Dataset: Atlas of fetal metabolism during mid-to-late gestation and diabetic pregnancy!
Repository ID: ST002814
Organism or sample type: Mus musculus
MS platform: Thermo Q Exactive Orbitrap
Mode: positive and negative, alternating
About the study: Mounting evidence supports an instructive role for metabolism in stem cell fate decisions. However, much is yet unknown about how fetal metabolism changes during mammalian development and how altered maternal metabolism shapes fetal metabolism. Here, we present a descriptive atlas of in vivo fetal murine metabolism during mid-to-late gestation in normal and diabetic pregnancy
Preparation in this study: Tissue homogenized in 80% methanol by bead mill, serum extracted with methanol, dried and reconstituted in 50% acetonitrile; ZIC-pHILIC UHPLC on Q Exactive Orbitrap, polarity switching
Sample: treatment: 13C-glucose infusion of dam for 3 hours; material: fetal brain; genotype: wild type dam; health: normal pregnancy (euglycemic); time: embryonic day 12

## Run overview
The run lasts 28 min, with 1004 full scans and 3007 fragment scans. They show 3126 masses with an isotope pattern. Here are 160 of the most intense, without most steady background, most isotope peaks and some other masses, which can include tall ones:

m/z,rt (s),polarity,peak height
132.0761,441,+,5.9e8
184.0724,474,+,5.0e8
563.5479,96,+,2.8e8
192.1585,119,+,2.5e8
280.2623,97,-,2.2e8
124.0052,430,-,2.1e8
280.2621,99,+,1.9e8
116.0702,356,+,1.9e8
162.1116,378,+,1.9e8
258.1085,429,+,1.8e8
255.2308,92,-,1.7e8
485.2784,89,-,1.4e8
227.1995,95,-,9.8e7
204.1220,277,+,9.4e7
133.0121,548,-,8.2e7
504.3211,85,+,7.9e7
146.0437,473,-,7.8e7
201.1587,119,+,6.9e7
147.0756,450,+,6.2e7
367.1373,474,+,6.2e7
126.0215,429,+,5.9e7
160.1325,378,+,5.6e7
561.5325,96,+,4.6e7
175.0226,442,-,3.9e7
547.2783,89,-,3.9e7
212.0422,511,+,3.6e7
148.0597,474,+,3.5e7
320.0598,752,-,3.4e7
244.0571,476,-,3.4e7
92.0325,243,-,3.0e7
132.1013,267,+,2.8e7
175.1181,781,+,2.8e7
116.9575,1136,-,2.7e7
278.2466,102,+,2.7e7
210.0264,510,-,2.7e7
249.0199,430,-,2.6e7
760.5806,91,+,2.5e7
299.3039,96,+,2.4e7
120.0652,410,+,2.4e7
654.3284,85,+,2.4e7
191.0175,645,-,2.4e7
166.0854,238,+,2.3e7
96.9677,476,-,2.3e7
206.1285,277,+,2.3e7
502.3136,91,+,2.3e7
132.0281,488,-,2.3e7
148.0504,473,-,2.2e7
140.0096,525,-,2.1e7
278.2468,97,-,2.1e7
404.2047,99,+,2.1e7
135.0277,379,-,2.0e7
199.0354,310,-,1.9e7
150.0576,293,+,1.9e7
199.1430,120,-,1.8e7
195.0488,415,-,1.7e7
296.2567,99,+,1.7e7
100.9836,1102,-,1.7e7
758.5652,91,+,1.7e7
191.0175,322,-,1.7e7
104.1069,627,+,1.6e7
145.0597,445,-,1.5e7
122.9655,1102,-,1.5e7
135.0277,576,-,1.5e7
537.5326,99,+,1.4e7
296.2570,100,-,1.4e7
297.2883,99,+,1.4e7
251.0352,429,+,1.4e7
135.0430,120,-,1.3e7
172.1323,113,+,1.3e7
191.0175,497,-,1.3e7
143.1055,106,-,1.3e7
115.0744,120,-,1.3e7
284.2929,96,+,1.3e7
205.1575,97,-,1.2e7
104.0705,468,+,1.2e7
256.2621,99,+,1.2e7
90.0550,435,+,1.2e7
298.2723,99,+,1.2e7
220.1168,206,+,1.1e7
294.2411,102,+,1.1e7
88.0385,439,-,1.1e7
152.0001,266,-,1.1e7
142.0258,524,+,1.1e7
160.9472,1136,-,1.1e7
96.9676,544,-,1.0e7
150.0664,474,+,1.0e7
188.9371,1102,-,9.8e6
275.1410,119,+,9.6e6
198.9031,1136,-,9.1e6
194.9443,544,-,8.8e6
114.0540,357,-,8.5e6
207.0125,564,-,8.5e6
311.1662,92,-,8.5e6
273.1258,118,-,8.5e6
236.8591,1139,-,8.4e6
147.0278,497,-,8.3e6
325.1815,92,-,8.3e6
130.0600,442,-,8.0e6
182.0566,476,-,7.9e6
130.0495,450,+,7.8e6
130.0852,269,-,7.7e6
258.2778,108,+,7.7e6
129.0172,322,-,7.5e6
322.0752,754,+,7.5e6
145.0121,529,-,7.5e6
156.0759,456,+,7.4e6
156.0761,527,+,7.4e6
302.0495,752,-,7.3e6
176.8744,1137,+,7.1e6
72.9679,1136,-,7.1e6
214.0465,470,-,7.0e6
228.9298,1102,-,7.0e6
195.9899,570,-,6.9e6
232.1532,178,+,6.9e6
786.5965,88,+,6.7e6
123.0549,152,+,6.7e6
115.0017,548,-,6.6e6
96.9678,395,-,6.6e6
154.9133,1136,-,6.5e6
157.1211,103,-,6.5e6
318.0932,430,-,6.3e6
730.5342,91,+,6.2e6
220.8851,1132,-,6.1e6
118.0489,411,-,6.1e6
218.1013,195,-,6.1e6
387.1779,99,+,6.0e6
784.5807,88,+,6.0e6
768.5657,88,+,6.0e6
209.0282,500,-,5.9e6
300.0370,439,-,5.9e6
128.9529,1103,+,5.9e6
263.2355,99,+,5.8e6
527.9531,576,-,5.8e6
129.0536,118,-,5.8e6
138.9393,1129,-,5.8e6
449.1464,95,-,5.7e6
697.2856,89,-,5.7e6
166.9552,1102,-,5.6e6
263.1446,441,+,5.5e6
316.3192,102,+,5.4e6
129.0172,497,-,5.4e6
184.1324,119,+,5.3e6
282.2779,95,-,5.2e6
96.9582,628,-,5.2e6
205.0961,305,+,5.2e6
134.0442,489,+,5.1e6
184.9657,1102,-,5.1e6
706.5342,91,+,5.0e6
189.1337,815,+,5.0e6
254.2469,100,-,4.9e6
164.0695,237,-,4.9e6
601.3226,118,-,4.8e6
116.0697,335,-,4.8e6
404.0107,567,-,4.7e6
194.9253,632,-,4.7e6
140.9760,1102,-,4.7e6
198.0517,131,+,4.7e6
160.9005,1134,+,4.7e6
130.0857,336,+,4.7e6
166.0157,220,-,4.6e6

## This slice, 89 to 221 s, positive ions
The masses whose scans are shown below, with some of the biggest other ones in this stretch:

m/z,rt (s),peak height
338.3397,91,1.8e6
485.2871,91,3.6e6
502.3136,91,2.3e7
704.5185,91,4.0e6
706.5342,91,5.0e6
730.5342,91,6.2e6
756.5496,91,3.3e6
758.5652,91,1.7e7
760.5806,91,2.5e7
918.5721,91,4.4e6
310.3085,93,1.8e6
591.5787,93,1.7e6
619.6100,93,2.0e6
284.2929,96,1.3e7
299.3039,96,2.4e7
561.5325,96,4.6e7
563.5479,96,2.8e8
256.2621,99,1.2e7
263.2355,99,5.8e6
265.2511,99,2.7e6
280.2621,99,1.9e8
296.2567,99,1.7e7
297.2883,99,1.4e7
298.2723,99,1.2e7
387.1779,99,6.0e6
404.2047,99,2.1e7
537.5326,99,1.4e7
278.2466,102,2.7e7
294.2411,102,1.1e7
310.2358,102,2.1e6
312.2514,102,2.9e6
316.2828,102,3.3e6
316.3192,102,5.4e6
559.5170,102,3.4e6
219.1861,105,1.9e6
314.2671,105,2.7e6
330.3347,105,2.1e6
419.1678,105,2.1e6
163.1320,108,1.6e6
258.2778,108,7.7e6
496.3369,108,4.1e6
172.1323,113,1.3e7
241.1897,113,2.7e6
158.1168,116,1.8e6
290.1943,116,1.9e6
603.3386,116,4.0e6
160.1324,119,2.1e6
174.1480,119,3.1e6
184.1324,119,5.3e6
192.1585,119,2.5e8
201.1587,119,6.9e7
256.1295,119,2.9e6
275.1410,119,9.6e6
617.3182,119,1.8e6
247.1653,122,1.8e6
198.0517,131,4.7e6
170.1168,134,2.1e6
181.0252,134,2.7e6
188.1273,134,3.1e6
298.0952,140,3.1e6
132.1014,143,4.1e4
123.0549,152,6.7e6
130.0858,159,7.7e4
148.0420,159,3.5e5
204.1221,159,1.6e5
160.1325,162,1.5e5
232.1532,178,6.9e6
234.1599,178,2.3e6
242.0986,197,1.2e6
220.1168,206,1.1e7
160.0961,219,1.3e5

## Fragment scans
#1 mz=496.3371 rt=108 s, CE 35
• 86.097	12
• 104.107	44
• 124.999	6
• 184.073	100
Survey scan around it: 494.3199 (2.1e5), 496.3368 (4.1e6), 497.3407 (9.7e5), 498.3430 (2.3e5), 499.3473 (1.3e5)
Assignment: lysophosphatidylcholine; LPC 16:0; C24H50NO7P; [M+H]+.
Peak formulas, by exact mass: 86.097 C5H12N+; 104.107 C5H14NO+; 124.999 C2H6O4P+; 184.073 C5H15NO4P+

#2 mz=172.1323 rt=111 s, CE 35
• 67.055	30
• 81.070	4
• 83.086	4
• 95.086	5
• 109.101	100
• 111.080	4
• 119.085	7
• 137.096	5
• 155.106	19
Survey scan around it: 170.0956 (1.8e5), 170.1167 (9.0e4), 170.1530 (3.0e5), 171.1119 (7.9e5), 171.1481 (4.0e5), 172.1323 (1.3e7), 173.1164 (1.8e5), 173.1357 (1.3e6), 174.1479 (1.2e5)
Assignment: Ion formula C9H18NO2+; adduct and structure open. (p = 1.00).
Peak formulas, by exact mass: 67.055 C5H7+; 81.070 C6H9+; 83.086 C6H11+; 95.086 C7H11+; 109.101 C8H13+; 111.080 C7H11O+; 119.085 C9H11+; 137.096 C9H13O+; 155.106 C9H15O2+

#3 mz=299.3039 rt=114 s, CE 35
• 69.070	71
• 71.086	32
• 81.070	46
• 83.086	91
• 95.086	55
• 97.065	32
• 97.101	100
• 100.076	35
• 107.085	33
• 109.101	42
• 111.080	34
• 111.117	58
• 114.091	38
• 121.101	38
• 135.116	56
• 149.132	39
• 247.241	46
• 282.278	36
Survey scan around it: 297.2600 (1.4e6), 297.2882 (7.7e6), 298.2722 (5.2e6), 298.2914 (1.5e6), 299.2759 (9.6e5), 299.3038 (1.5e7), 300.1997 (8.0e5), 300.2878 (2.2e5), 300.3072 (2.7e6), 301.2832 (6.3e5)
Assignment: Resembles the [M+H]+ spectrum of FA 18:1 amide (m/z 282.2791); the precursor differs by +H3N. Ion formula C18H39N2O+. Reads as ammonia added, most simply the ammonium adduct of the same compound.
Peak formulas, by exact mass: 69.070 C5H9+; 71.086 C5H11+; 81.070 C6H9+; 83.086 C6H11+; 95.086 C7H11+; 97.065 C6H9O+; 97.101 C7H13+; 100.076 C5H10NO+; 107.085 C8H11+; 109.101 C8H13+; 111.080 C7H11O+; 111.117 C8H15+; 114.091 C6H12NO+; 121.101 C9H13+; 135.116 C10H15+; 149.132 C11H17+; 282.278 C18H36NO+

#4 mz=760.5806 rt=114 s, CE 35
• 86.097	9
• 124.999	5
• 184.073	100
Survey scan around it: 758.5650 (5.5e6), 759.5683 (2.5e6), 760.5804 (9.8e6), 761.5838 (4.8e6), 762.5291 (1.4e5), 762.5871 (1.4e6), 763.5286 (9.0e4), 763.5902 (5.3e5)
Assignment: Level 3: PC 34:1 | C42H82NO8P | [M+H]+.
Peak formulas, by exact mass: 86.097 C5H12N+; 124.999 C2H6O4P+; 184.073 C5H15NO4P+

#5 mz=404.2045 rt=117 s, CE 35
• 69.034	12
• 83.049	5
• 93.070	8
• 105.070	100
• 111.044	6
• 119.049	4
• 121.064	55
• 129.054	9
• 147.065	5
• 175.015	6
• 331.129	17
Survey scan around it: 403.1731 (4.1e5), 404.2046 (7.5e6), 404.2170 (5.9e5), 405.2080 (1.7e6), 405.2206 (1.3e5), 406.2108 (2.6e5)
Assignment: Ion formula C22H30NO6+; adduct and structure open. (p = 1.00).
Peak formulas, by exact mass: 69.034 C4H5O+; 83.049 C5H7O+; 93.070 C7H9+; 105.070 C8H9+; 111.044 C6H7O2+; 119.049 C8H7O+; 121.064 C8H9O+; 129.054 C6H9O3+; 147.065 C6H11O4+

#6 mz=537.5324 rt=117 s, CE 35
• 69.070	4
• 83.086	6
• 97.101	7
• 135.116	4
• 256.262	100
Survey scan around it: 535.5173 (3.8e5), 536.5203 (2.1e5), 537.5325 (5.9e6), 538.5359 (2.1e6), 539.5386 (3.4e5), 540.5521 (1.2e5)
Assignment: Ion formula C34H69N2O2+; adduct and structure open. (p = 0.90). Likely class: Fatty Acyls.
Peak formulas, by exact mass: 69.070 C5H9+; 83.086 C6H11+; 97.101 C7H13+; 135.116 C10H15+; 256.262 C16H34NO+

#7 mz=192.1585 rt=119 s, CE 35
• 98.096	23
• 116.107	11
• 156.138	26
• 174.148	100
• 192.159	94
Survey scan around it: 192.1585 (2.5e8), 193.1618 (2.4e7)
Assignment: Neutral formula C9H21NO3 ([M+H]+); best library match Triisopropanolamine, SMILES CC(O)CN(CC(C)O)CC(C)O.
Peak formulas, by exact mass: 98.096 C6H12N+; 116.107 C6H14NO+; 156.138 C9H18NO+; 174.148 C9H20NO2+; 192.159 C9H22NO3+ precursor

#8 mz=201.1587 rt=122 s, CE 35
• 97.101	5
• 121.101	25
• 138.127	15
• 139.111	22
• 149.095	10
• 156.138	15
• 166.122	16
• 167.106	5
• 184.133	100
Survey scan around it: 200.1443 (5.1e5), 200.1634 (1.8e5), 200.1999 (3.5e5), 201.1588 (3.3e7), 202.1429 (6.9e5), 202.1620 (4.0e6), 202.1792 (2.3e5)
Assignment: Tentatively decanediamide, NC(=O)CCCCCCCCC(N)=O (C10H20N2O2, [M+H]+). (p = 0.63). Likely class: Fatty Acyls.
Peak formulas, by exact mass: 97.101 C7H13+; 121.101 C9H13+; 138.127 C9H16N+; 139.111 C9H15O+; 156.138 C9H18NO+; 166.122 C10H16NO+; 184.133 C10H18NO2+
Ranked candidates for C10H20N2O2 [M+H]+: decanediamide, NC(=O)CCCCCCCCC(N)=O: 63%; 2-methylnonanediamide, CC(CCCCCCC(N)=O)C(N)=O: 3%; none of these: 34%

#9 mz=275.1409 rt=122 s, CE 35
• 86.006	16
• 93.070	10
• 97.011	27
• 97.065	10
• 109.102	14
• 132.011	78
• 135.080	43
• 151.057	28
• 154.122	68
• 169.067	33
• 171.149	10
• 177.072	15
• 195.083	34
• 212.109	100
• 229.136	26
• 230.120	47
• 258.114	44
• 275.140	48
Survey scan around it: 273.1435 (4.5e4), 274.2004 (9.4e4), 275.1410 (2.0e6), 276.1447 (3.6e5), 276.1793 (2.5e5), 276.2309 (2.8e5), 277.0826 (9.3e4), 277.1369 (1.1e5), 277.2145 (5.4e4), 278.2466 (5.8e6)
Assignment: Ion C12H23N2O3S+, likely [M+H]+ of C12H22N2O3S; structure open. (p = 0.81). Likely class: Carboxylic acids and derivatives.
Peak formulas, by exact mass: 86.006 C3H4NS+; 93.070 C7H9+; 97.011 C5H5S+; 97.065 C6H9O+; 109.102 C8H13+; 132.011 C4H6NO2S+; 135.080 C9H11O+; 151.057 C9H11S+; 154.122 C9H16NO+; 169.067 C9H13OS+; 171.149 C9H19N2O+; 177.072 C11H13S+; 195.083 C11H15OS+; 212.109 C11H18NOS+; 229.136 C11H21N2OS+; 230.120 C11H20NO2S+; 258.114 C12H20NO3S+; 275.140 C12H23N2O3S+ precursor
Ranked candidates for C12H22N2O3S [M+H]+: NC(=O)CCCCCCCC1NC(C(=O)O)CS1 (in silico): 13%; none of these: 87%

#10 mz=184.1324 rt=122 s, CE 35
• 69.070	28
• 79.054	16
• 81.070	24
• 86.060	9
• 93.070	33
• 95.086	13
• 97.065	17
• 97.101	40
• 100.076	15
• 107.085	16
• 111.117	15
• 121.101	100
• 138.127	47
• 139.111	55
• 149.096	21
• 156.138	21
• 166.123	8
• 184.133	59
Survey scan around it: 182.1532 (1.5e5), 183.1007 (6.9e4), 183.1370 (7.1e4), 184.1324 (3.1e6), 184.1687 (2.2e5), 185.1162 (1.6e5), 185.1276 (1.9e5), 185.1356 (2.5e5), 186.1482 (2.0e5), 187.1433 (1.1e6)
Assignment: Elutes with scan 8, and together they fit one molecule, C10H20N2O2, as [M+H]+ there and [M+H-NH3]+ here. So this ion is probably C10H18NO2+.
Peak formulas, by exact mass: 69.070 C5H9+; 79.054 C6H7+; 81.070 C6H9+; 86.060 C4H8NO+; 93.070 C7H9+; 95.086 C7H11+; 97.065 C6H9O+; 97.101 C7H13+; 100.076 C5H10NO+; 107.085 C8H11+; 111.117 C8H15+; 121.101 C9H13+; 138.127 C9H16N+; 139.111 C9H15O+; 149.096 C10H13O+; 156.138 C9H18NO+; 166.123 C10H16NO+; 184.133 C10H18NO2+ precursor

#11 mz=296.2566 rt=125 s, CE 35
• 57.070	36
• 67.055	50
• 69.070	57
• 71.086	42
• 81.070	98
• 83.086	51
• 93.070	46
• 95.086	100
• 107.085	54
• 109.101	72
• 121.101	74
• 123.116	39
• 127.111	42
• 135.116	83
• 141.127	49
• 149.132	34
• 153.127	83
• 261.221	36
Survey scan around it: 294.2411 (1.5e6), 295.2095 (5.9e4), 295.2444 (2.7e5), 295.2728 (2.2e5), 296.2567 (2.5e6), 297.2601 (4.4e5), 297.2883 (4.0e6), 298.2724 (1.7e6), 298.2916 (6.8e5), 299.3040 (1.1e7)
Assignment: Ion formula C18H34NO2+; adduct and structure open. (p = 1.00).
Peak formulas, by exact mass: 57.070 C4H9+; 67.055 C5H7+; 69.070 C5H9+; 71.086 C5H11+; 81.070 C6H9+; 83.086 C6H11+; 93.070 C7H9+; 95.086 C7H11+; 107.085 C8H11+; 109.101 C8H13+; 121.101 C9H13+; 123.116 C9H15+; 127.111 C8H15O+; 135.116 C10H15+; 141.127 C9H17O+; 149.132 C11H17+; 153.127 C10H17O+; 261.221 C18H29O+

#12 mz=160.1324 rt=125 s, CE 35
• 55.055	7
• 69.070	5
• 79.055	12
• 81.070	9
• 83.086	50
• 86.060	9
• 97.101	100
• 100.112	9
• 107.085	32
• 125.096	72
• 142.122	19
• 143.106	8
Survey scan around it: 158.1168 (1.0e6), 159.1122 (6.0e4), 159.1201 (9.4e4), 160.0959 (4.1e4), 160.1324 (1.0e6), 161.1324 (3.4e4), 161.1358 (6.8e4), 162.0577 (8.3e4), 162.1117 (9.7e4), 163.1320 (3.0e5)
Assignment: Ion formula C8H18NO2+; adduct and structure open. (p = 1.00).
Peak formulas, by exact mass: 55.055 C4H7+; 69.070 C5H9+; 79.055 C6H7+; 81.070 C6H9+; 83.086 C6H11+; 86.060 C4H8NO+; 97.101 C7H13+; 100.112 C6H14N+; 107.085 C8H11+; 125.096 C8H13O+; 142.122 C8H16NO+; 143.106 C8H15O2+

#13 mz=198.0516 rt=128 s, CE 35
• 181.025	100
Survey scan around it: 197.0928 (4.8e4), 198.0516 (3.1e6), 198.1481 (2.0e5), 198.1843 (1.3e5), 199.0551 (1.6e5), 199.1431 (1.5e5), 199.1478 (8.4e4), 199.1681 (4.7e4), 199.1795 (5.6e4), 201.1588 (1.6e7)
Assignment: Ion formula C5H13NO5P+; adduct and structure open. (p = 0.98). Likely class: Organic phosphoric acids and derivatives.
Peak formulas, by exact mass: 181.025 C5H10O5P+
Ranked candidates for C5H9O5P [M+NH4]+: O=P12OCC(CO)(CO1)CO2: 27%; none of these: 73%

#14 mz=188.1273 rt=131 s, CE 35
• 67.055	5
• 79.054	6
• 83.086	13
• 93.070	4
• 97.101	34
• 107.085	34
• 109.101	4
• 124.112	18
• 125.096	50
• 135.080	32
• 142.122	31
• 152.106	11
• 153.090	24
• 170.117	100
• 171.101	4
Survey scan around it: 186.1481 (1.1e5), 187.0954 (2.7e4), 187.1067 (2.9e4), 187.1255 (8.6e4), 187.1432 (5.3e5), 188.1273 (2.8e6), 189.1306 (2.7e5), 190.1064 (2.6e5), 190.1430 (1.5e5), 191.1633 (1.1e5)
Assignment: Tentatively 9-amino-9-oxononanoic acid, NC(=O)CCCCCCCC(=O)O (C9H17NO3, [M+H]+). (p = 0.53). Likely class: Fatty Acyls.
Peak formulas, by exact mass: 67.055 C5H7+; 79.054 C6H7+; 83.086 C6H11+; 93.070 C7H9+; 97.101 C7H13+; 107.085 C8H11+; 109.101 C8H13+; 124.112 C8H14N+; 125.096 C8H13O+; 135.080 C9H11O+; 142.122 C8H16NO+; 152.106 C9H14NO+; 153.090 C9H13O2+; 170.117 C9H16NO2+; 171.101 C9H15O3+
Ranked candidates for C9H17NO3 [M+H]+: 9-amino-9-oxononanoic acid, NC(=O)CCCCCCCC(=O)O: 53%; 8-amino-7-oxononanoic acid, CC(N)C(=O)CCCCCC(=O)O: 7%; 8-amino-2-methyl-8-oxooctanoic acid, CC(CCCCCC(N)=O)C(=O)O: 5%; none of these: 35%

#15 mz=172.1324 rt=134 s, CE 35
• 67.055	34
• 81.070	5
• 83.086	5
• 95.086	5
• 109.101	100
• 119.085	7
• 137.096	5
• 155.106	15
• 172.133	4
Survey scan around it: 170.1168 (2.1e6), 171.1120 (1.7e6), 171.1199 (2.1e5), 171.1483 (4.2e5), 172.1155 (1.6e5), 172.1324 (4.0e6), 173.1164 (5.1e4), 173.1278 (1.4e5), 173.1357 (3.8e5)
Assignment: Ion C9H18NO2+, likely [M+NH4]+ of C9H14O2; structure open. (p = 0.82).
Peak formulas, by exact mass: 67.055 C5H7+; 81.070 C6H9+; 83.086 C6H11+; 95.086 C7H11+; 109.101 C8H13+; 119.085 C9H11+; 137.096 C9H13O+; 155.106 C9H15O2+; 172.133 C9H18NO2+ precursor

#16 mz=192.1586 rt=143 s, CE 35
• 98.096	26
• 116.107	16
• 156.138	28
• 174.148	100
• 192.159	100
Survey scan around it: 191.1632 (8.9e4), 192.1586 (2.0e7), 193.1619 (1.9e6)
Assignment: [M+H]+, C9H21NO3, CC(O)CN(CC(C)O)CC(C)O, Triisopropanolamine [level 2].
Peak formulas, by exact mass: 98.096 C6H12N+; 116.107 C6H14NO+; 156.138 C9H18NO+; 174.148 C9H20NO2+; 192.159 C9H22NO3+ precursor

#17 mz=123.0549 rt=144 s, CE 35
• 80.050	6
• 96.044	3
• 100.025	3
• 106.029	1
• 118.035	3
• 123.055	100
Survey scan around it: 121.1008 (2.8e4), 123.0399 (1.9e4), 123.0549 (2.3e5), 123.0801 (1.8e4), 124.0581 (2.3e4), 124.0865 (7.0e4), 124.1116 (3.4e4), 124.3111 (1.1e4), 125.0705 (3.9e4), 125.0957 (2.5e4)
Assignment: [M+H]+ of C6H6N2O: Nicotinamide, NC(=O)c1cccnc1. (p = 0.90). Likely class: Pyridines and derivatives.
Peak formulas, by exact mass: 80.050 C5H6N+; 96.044 C5H6NO+; 106.029 C6H4NO+; 123.055 C6H7N2O+ precursor
Ranked candidates for C6H6N2O [M+H]+: Nicotinamide, NC(=O)c1cccnc1: 90%; Isonicotinamide, NC(=O)c1ccncc1: 4%; none of these: 6%

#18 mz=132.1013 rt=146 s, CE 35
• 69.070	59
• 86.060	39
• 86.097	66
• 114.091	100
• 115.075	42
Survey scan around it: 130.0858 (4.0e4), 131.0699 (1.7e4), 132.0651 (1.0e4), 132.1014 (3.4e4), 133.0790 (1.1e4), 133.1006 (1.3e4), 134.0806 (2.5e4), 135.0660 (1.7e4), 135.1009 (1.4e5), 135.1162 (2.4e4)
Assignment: Ion C6H14NO2+, likely [M+H]+ of C6H13NO2; structure open. (p = 0.91).
Peak formulas, by exact mass: 69.070 C5H9+; 86.060 C4H8NO+; 86.097 C5H12N+; 114.091 C6H12NO+; 115.075 C6H11O2+
Ranked candidates for C6H13NO2 [M+H]+: Aminocaproic acid, NCCCCCC(=O)O: 38%; none of these: 62%

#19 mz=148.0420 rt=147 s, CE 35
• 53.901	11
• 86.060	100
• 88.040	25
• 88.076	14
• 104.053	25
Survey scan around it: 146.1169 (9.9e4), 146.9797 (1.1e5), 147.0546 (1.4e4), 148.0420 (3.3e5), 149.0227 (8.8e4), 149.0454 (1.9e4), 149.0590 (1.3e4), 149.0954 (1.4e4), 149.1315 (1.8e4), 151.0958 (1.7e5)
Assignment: Ion formula C5H10NO2S+; adduct and structure open. (p = 0.97).
Peak formulas, by exact mass: 86.060 C4H8NO+; 88.040 C3H6NO2+; 88.076 C4H10NO+; 104.053 C4H10NS+

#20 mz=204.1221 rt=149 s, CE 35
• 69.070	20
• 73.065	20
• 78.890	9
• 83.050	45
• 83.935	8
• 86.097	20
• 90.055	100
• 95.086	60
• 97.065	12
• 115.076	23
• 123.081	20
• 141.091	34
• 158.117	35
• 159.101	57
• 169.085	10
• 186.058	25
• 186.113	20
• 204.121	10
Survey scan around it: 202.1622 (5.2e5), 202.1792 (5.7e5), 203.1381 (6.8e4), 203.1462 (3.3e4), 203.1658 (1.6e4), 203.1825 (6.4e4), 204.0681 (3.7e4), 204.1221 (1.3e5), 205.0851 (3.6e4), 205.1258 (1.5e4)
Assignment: Ion formula C9H18NO4+; adduct and structure open. (p = 0.99). Likely class: Carboxylic acids and derivatives.
Peak formulas, by exact mass: 69.070 C5H9+; 73.065 C4H9O+; 83.050 C5H7O+; 86.097 C5H12N+; 90.055 C3H8NO2+; 95.086 C7H11+; 97.065 C6H9O+; 115.076 C6H11O2+; 123.081 C8H11O+; 141.091 C8H13O2+; 158.117 C8H16NO2+; 159.101 C8H15O3+; 169.085 C9H13O3+; 186.113 C9H16NO3+; 204.121 C9H18NO4+ precursor

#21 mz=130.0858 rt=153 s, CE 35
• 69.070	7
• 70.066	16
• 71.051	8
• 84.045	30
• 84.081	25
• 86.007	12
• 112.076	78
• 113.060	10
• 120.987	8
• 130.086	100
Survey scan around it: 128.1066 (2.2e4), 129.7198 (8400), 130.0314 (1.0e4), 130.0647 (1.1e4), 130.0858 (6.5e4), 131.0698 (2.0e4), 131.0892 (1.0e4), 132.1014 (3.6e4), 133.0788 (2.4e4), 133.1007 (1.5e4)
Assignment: Ion C6H12NO2+, likely [M+H]+ of C6H11NO2; structure open. (p = 0.82).
Peak formulas, by exact mass: 69.070 C5H9+; 70.066 C4H8N+; 84.045 C4H6NO+; 84.081 C5H10N+; 112.076 C6H10NO+; 113.060 C6H9O2+; 130.086 C6H12NO2+ precursor

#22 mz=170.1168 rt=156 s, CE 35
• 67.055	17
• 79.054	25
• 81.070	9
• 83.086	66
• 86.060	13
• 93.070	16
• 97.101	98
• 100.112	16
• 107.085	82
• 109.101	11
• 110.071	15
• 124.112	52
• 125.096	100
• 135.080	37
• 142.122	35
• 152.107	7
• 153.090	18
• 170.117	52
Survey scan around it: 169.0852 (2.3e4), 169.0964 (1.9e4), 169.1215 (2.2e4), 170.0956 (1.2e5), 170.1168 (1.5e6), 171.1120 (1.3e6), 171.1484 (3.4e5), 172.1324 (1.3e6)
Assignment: This mass peaks at the same time as that of scan 14, and together they fit one molecule, C9H17NO3, as [M+H]+ there and [M+H-H2O]+ here. So this ion is probably C9H16NO2+.
Peak formulas, by exact mass: 67.055 C5H7+; 79.054 C6H7+; 81.070 C6H9+; 83.086 C6H11+; 86.060 C4H8NO+; 93.070 C7H9+; 97.101 C7H13+; 100.112 C6H14N+; 107.085 C8H11+; 109.101 C8H13+; 124.112 C8H14N+; 125.096 C8H13O+; 135.080 C9H11O+; 142.122 C8H16NO+; 152.107 C9H14NO+; 153.090 C9H13O2+; 170.117 C9H16NO2+ precursor

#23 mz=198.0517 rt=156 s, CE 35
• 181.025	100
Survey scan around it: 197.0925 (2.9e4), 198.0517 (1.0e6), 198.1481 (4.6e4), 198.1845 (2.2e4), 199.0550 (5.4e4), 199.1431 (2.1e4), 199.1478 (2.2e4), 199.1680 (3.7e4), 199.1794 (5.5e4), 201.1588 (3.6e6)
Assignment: Ion formula C5H13NO5P+; adduct and structure open. (p = 0.98). Likely class: Organic phosphoric acids and derivatives.
Peak formulas, by exact mass: 181.025 C5H10O5P+
Ranked candidates for C5H9O5P [M+NH4]+: O=P12OCC(CO)(CO1)CO2: 27%; none of these: 73%

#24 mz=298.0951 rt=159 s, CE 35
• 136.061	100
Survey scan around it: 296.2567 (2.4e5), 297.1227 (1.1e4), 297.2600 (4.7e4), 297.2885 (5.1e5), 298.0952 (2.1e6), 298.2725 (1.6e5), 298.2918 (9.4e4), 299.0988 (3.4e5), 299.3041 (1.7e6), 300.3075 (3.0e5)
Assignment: C11H15N5O3S, seen as [M+H]+. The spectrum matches 5'-methylthioadenosine, CSCC1OC(n2cnc3c(N)ncnc32)C(O)C1O (MSI level 2). Class: Nucleosides, nucleotides, and analogues > 5-deoxyribonucleosides.
Peak formulas, by exact mass: 136.061 C5H6N5+ protonated adenine

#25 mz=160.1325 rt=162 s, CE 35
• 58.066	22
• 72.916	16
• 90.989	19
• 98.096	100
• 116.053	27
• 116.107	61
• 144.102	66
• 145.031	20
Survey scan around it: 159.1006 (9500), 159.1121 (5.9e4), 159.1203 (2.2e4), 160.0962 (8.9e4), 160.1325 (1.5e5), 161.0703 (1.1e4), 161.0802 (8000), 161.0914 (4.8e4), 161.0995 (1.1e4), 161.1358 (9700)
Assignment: Ion formula C8H18NO2+; adduct and structure open. (p = 0.97).
Peak formulas, by exact mass: 58.066 C3H8N+; 98.096 C6H12N+; 116.107 C6H14NO+; 144.102 C7H14NO2+

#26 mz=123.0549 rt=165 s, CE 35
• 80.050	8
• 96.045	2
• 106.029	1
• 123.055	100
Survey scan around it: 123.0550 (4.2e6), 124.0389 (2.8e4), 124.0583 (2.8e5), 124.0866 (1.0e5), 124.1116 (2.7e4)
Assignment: [M+H]+ of C6H6N2O: Nicotinamide, NC(=O)c1cccnc1. (p = 0.91). Likely class: Pyridines and derivatives.
Peak formulas, by exact mass: 80.050 C5H6N+; 96.045 C5H6NO+; 106.029 C6H4NO+; 123.055 C6H7N2O+ precursor
Ranked candidates for C6H6N2O [M+H]+: Nicotinamide, NC(=O)c1cccnc1: 91%; none of these: 9%

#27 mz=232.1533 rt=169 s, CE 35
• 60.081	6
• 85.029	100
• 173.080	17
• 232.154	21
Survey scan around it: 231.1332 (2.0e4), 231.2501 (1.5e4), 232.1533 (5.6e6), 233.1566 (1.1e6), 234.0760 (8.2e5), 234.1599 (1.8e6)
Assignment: [M]+ of CAR 4:0, C11H22NO4; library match, given at the level the spectrum supports. Class: acylcarnitine.
Peak formulas, by exact mass: 60.081 C3H10N+; 85.029 C4H5O2+; 173.080 C8H13O4+; 232.154 C11H22NO4+ precursor

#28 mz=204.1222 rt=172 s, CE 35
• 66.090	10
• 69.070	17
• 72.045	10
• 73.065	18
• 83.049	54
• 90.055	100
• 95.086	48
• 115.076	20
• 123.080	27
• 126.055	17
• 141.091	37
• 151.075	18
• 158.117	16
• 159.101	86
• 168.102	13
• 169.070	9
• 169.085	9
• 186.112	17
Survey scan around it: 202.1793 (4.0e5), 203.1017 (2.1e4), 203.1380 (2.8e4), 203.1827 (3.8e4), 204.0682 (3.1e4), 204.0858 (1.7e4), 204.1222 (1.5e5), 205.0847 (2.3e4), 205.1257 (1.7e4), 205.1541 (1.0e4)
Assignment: Ion formula C9H18NO4+; adduct and structure open. (p = 0.99). Likely class: Carboxylic acids and derivatives.
Peak formulas, by exact mass: 69.070 C5H9+; 72.045 C3H6NO+; 73.065 C4H9O+; 83.049 C5H7O+; 90.055 C3H8NO2+; 95.086 C7H11+; 115.076 C6H11O2+; 123.080 C8H11O+; 126.055 C6H8NO2+; 141.091 C8H13O2+; 151.075 C9H11O2+; 158.117 C8H16NO2+; 159.101 C8H15O3+; 168.102 C9H14NO2+; 186.112 C9H16NO3+

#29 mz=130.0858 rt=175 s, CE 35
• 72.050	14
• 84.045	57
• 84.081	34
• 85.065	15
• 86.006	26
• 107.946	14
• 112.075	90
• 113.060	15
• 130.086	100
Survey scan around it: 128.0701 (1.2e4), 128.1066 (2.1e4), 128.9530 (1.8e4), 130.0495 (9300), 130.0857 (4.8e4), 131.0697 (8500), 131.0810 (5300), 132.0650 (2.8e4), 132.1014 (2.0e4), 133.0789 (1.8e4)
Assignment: Ion C6H12NO2+, likely [M+H]+ of C6H11NO2; structure open. (p = 0.81).
Peak formulas, by exact mass: 84.045 C4H6NO+; 84.081 C5H10N+; 85.065 C5H9O+; 112.075 C6H10NO+; 113.060 C6H9O2+; 130.086 C6H12NO2+ precursor

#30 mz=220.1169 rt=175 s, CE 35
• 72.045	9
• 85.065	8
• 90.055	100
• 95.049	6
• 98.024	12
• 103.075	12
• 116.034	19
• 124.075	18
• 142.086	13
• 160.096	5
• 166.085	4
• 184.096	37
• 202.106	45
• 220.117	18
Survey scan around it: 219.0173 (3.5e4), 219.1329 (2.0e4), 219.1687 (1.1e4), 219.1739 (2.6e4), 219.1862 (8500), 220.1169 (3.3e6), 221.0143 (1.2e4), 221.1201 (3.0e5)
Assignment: C9H17NO5, seen as [M+H]+. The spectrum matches pantothenic acid, CC(C)(CO)C(O)C(=O)NCCC(=O)O (MSI level 2). Class: Organic oxygen compounds > Organooxygen compounds.
Peak formulas, by exact mass: 72.045 C3H6NO+; 85.065 C5H9O+; 90.055 C3H8NO2+; 95.049 C6H7O+; 98.024 C4H4NO2+; 103.075 C5H11O2+ from *C(O)C(C)(C)CO; 116.034 C4H6NO3+ from *C(=O)NCCC(=O)O; 124.075 C7H10NO+; 142.086 C7H12NO2+; 160.096 C7H14NO3+ from *CNC(=O)C(O)C(C)(C)CO; 166.085 C9H12NO2+; 184.096 C9H14NO3+; 202.106 C9H16NO4+; 220.117 C9H18NO5+ precursor

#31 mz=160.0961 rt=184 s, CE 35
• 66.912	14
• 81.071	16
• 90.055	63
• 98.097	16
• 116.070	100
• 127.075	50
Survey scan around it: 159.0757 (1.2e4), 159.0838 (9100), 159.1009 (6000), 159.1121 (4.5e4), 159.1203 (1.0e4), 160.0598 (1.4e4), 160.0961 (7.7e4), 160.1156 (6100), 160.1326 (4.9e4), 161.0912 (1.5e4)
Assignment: Ion C7H14NO3+, likely [M+H]+ of C7H13NO3; structure open. (p = 0.79).
Peak formulas, by exact mass: 81.071 C6H9+; 90.055 C3H8NO2+; 98.097 C6H12N+; 116.070 C5H10NO2+

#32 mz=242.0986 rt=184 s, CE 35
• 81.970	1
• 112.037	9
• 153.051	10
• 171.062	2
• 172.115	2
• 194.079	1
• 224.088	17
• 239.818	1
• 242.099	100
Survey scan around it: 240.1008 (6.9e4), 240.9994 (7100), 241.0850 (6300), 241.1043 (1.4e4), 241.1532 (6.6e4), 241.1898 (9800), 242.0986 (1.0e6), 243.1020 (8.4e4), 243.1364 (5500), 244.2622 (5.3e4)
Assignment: Neutral formula C9H17NO5 ([M+Na]+); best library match pantothenic acid, SMILES CC(C)(CO)C(O)C(=O)NCCC(=O)O. Compound class: Organic oxygen compounds > Organooxygen compounds.
Peak formulas, by exact mass: 112.037 C3H7NNaO2+; 153.051 C6H10NaO3+; 171.062 C6H12NaO4+; 194.079 C8H13NNaO3+; 224.088 C9H15NNaO4+; 242.099 C9H17NNaO5+ precursor

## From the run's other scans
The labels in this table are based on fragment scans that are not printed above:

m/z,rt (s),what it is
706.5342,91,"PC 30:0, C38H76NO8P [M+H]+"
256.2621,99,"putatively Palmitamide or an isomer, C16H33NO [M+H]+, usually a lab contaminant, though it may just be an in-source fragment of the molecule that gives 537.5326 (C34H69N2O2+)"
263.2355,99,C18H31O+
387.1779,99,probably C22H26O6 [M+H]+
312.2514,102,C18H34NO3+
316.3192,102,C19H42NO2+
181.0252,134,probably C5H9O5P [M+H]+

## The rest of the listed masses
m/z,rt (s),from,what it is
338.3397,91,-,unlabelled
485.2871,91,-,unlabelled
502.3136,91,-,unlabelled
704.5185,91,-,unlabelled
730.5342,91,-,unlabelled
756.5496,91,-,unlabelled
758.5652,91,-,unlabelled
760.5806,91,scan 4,"PC 34:1, C42H82NO8P [M+H]+"
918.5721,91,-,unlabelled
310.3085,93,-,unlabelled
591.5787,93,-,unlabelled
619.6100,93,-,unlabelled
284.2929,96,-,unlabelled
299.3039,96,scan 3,"C18H39N2O+, which with 563.5479 and 265.2511 fits [M+NH4]+ of C18H35NO"
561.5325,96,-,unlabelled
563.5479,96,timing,probably [2M+H]+ of the molecule that gives 299.3039 (C18H35NO)
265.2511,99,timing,probably [M+H-NH3]+ of the molecule that gives 299.3039 (C18H35NO)
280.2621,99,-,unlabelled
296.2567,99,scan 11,C18H34NO2+
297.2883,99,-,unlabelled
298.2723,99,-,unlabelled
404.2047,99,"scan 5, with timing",probably [M+NH4]+ of the molecule that gives 387.1779 (C22H26O6)
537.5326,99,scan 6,C34H69N2O2+
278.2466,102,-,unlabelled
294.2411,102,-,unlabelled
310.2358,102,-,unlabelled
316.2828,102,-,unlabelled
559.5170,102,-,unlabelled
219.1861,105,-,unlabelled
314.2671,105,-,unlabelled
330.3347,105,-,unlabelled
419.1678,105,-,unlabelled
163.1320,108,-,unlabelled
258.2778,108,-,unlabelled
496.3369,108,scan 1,"LPC 16:0, C24H50NO7P [M+H]+"
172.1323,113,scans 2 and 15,probably C9H14O2 [M+NH4]+
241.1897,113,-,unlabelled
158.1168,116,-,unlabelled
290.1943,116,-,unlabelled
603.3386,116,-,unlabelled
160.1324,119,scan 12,C8H18NO2+
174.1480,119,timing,"probably [M+H-H2O]+ of the molecule that gives 192.1585 (putatively Triisopropanolamine), usually a lab contaminant"
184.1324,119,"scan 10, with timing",probably [M+H-NH3]+ of the molecule that gives 201.1587 (tentatively decanediamide)
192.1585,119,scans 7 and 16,"putatively Triisopropanolamine, C9H21NO3 [M+H]+, usually a lab contaminant"
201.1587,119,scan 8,"tentatively decanediamide, C10H20N2O2 [M+H]+"
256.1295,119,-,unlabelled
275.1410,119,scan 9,probably C12H22N2O3S [M+H]+
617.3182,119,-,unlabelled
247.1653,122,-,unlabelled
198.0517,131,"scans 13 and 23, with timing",probably [M+NH4]+ of the molecule that gives 181.0252 (C5H9O5P)
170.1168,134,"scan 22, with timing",probably [M+H-H2O]+ of the molecule that gives 188.1273 (tentatively 9-amino-9-oxononanoic acid)
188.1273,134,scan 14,"tentatively 9-amino-9-oxononanoic acid, C9H17NO3 [M+H]+"
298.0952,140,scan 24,"putatively 5'-methylthioadenosine, C11H15N5O3S [M+H]+"
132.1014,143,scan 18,probably C6H13NO2 [M+H]+
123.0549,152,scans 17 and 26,"Nicotinamide, C6H6N2O [M+H]+"
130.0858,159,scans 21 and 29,probably C6H11NO2 [M+H]+
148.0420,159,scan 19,C5H10NO2S+
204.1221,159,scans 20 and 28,C9H18NO4+
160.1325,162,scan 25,C8H18NO2+
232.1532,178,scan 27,"putatively CAR 4:0, C11H22NO4 [M]+"
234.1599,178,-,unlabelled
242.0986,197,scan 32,"putatively pantothenic acid, C9H17NO5 [M+Na]+"
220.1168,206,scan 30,"putatively pantothenic acid, C9H17NO5 [M+H]+"
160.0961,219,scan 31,probably C7H13NO3 [M+H]+

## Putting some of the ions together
- At 96 s, 3 masses probably come from one molecule, C18H35NO: 299.3039 [M+NH4]+, 563.5479 [2M+H]+ and 265.2511 [M+H-NH3]+.
- At 99 s, 2 masses probably come from one molecule, C22H26O6: 387.1779 [M+H]+ and 404.2047 [M+NH4]+.
- At 119 s, 2 masses probably come from one molecule, putatively Triisopropanolamine (C9H21NO3), usually a lab contaminant: 192.1585 [M+H]+ and 174.1480 [M+H-H2O]+.
- At 119 s, 2 masses probably come from one molecule, tentatively decanediamide (C10H20N2O2): 201.1587 [M+H]+ and 184.1324 [M+H-NH3]+.
- At 134 s, 2 masses probably come from one molecule, tentatively 9-amino-9-oxononanoic acid (C9H17NO3): 188.1273 [M+H]+ and 170.1168 [M+H-H2O]+.
- At 134 s, 2 masses probably come from one molecule, C5H9O5P: 181.0252 [M+H]+ and 198.0517 [M+NH4]+.